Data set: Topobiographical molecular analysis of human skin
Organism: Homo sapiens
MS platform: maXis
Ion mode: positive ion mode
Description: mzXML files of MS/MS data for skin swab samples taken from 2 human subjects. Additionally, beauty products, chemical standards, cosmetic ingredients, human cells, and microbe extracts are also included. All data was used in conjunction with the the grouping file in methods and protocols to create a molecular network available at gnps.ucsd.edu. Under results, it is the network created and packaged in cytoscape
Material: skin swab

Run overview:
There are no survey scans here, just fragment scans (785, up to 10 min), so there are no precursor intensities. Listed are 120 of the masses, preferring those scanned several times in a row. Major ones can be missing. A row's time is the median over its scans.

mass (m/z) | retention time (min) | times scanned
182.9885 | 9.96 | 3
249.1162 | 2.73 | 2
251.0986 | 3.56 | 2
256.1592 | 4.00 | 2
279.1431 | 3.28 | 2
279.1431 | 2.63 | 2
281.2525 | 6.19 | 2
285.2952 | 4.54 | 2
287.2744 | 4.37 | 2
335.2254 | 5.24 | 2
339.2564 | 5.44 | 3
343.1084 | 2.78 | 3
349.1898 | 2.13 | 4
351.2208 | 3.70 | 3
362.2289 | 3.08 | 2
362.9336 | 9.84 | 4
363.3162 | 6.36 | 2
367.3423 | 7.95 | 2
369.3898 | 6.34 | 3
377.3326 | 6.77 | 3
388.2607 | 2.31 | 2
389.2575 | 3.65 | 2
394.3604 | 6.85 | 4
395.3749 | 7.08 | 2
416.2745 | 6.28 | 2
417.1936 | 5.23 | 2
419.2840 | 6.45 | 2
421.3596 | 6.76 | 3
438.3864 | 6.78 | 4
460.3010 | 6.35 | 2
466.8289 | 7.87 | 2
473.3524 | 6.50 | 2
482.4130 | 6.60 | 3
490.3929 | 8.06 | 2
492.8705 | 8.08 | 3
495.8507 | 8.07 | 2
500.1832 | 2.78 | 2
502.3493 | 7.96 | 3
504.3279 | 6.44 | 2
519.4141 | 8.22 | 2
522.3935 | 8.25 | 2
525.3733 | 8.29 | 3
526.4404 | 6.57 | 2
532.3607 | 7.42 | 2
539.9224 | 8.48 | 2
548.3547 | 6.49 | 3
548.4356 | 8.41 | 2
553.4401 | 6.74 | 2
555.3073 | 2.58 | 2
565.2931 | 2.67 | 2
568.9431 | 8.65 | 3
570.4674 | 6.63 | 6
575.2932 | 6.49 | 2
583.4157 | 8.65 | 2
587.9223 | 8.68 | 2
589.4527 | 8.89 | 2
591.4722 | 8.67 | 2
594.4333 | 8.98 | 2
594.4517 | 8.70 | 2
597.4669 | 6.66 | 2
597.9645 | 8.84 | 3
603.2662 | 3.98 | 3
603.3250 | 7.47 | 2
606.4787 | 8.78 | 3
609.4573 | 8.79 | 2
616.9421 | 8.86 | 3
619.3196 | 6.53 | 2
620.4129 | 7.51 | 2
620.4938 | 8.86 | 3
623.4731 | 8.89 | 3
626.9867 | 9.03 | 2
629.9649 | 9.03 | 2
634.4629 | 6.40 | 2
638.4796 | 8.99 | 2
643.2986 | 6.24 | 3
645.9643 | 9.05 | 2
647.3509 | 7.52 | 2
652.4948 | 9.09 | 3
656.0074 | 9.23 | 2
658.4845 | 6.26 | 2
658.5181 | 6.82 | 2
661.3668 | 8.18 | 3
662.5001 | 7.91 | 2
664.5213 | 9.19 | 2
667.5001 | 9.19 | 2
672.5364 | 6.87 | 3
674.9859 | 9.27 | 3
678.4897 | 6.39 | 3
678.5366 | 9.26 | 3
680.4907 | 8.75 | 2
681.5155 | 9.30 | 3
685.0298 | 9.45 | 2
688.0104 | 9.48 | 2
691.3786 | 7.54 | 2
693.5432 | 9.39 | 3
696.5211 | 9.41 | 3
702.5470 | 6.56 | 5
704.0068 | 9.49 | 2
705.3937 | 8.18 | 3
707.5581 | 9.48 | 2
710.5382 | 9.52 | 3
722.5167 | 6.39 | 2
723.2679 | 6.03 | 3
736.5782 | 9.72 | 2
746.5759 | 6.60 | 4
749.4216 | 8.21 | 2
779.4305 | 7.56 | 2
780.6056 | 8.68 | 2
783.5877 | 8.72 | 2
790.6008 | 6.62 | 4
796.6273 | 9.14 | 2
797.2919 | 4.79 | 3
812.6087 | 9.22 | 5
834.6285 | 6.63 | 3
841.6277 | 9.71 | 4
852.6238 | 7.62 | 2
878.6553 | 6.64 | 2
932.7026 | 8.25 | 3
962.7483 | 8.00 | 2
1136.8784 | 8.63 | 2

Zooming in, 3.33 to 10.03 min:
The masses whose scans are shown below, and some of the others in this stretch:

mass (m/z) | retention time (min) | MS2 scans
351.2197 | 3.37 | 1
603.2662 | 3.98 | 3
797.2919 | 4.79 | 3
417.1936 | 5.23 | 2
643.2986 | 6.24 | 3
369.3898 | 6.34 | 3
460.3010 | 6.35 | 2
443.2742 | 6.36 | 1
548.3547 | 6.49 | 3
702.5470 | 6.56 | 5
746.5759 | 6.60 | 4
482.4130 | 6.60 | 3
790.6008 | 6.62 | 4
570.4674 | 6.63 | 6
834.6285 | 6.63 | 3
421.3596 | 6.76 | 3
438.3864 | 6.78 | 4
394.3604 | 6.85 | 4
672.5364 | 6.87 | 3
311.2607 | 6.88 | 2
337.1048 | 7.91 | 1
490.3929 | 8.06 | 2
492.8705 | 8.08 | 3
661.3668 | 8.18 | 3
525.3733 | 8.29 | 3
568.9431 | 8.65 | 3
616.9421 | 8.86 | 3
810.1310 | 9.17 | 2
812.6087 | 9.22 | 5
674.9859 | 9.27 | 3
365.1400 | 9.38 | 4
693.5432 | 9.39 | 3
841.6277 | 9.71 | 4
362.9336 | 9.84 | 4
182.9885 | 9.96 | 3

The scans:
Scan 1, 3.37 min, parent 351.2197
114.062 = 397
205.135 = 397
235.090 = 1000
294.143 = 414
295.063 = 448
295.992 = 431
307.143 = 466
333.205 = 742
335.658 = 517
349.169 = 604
Best ion formula, uncertain: C20H31O5+. A better scan would help confirm this.

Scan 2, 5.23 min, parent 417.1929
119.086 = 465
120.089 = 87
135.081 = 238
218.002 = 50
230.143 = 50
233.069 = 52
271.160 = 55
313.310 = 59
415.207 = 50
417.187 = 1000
Best ion formula, uncertain: C23H29O7+. A better scan would help confirm this.
Annotated peaks:
- 119.086 = C9H11+
- 135.081 = C9H11O+
- 417.187 = precursor

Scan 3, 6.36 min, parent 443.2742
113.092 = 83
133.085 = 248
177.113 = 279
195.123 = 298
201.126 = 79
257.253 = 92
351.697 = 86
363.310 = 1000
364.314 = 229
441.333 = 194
Tentatively CCCCCCCCCCCCOCCOCCOCCOCCOP(=O)(O)O or a related isomer (C20H43O8P, [M+H]+). A better scan would help confirm this.
Annotated peaks:
- 133.085 = C6H13O3+
- 177.113 = C8H17O4+
- 195.123 = C8H19O5+
- 201.126 = C14H17O+
- 363.310 = C20H43O5+ (loss of HPO3)

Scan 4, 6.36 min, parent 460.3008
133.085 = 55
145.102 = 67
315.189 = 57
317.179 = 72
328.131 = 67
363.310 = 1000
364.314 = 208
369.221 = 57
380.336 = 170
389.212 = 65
Elutes with scan 3, and together they fit one molecule, C20H43O8P, as [M+H]+ there and [M+NH4]+ here. The ion is then C20H47NO8P+.
Annotated peaks:
- 133.085 = C6H13O3+
- 315.189 = C13H32O6P+
- 363.310 = C20H43O5+ (loss of H4NO3P)

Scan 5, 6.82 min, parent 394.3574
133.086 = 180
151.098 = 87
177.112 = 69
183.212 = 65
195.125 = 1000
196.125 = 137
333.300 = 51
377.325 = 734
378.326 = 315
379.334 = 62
Ion C21H48NO5+, likely [M+NH4]+ of C21H44O5; structure open.

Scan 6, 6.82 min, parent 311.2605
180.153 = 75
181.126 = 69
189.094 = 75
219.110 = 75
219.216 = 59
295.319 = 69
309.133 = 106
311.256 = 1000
Best ion formula, uncertain: C19H35O3+. A better scan would help confirm this.

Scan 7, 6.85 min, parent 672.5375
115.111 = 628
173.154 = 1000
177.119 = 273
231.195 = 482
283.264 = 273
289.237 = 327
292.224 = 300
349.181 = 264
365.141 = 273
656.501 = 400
Best ion formula, uncertain: C36H75NNaO8+. Another ion of the same compound would help confirm this.
Annotated peaks:
- 115.111 = C7H15O+
- 173.154 = C10H21O2+
- 231.195 = C13H27O3+
- 283.264 = C18H35O2+
- 289.237 = C16H33O4+
- 656.501 = C35H71NNaO8+ (loss of CH4)

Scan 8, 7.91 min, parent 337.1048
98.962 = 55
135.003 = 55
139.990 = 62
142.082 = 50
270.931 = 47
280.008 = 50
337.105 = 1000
Best ion formula, uncertain: C20H17O5+. May be an in-source fragment.

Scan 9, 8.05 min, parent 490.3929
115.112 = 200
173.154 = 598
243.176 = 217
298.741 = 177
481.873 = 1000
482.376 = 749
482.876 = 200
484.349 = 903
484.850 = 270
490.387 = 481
Best ion formula, uncertain: C30H52NO4+. A better scan would help confirm this. Much of the strong signal is not assigned to this ion.

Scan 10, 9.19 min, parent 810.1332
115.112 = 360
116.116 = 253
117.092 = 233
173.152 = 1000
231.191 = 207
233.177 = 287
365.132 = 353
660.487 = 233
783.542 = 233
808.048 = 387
Best ion formula, uncertain: C23H39N7O17P3S+.
Annotated peaks:
- 115.112 = C7H15O+
- 116.116 = C5H14N3+
- 117.092 = C6H13O2+
- 231.191 = C9H23N6O+
Structure candidates for C23H38N7O17P3S [M+H]+, most likely first:
- Acetyl-CoA, CC(=O)SCCNC(=O)CCNC(=O)C(O)C(C)(C)COP(=O)(O)OP(=O)(O)OCC1OC(n2cnc3c(N)ncnc32)C(O)C1OP(=O)(O)O 0.26
- something else 0.74

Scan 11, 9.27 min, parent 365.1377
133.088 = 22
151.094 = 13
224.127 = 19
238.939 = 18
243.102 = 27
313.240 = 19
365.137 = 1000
Best ion formula, uncertain: C20H22NaO5+. A better scan would help confirm this.

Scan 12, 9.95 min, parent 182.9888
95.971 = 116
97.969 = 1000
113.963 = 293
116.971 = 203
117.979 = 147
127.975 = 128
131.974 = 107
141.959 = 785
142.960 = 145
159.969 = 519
Reads as inorganic or metal-containing ion.

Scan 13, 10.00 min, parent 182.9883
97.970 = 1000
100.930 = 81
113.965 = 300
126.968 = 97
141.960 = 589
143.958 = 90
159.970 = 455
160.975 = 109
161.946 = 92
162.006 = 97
Reads as inorganic or metal-containing ion.

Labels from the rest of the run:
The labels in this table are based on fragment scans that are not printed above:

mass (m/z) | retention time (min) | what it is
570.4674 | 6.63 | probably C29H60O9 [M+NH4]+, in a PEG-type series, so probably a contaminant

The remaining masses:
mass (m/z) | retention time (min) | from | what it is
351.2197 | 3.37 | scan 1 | tentatively C20H31O5+
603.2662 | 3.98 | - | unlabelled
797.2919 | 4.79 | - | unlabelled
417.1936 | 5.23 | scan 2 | tentatively C23H29O7+
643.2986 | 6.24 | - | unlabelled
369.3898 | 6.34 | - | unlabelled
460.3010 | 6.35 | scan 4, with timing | probably [M+NH4]+ of the molecule that gives 443.2742 (tentatively CCCCCCCCCCCCOCCOCCOCCOCCOP(=O)(O)O or an isomer), usually a lab contaminant
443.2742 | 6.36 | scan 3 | tentatively CCCCCCCCCCCCOCCOCCOCCOCCOP(=O)(O)O or an isomer, C20H43O8P [M+H]+, usually a lab contaminant
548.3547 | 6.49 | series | likely a PEG-type polymer or detergent, in a series with steps of C2H4O
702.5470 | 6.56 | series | likely a PEG-type polymer or detergent, in a series with steps of C2H4O
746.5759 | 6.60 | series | likely a PEG-type polymer or detergent, in a series with steps of C2H4O
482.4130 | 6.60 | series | likely a PEG-type polymer or detergent, in a series with steps of C2H4O
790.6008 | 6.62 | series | likely a PEG-type polymer or detergent, in a series with steps of C2H4O
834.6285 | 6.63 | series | likely a PEG-type polymer or detergent, in a series with steps of C2H4O
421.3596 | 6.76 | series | likely a PEG-type polymer or detergent, in a series with steps of C2H4O
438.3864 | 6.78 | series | likely a PEG-type polymer or detergent, in a series with steps of C2H4O
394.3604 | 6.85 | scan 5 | probably C21H44O5 [M+NH4]+, in a PEG-type series, so probably a contaminant
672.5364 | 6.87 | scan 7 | tentatively C36H75NNaO8+
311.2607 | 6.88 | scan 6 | tentatively C19H35O3+
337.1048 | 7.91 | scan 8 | tentatively C20H17O5+
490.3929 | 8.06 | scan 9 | tentatively C30H52NO4+ (the spectrum may be mixed)
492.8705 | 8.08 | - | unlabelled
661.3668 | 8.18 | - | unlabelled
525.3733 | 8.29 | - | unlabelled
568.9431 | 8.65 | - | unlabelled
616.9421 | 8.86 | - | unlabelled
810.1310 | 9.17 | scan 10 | tentatively C23H39N7O17P3S+
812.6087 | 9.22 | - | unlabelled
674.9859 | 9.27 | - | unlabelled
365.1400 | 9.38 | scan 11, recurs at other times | tentatively C20H22NaO5+ (perhaps background, or a peak's tail)
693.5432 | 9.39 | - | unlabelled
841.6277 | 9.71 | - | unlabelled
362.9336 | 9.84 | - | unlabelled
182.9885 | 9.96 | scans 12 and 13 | probably an inorganic or metal-containing ion

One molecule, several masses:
- At 6.36 min, 2 masses probably come from one molecule, tentatively CCCCCCCCCCCCOCCOCCOCCOCCOP(=O)(O)O or an isomer (C20H43O8P), usually a lab contaminant: 443.2742 [M+H]+ and 460.3010 [M+NH4]+.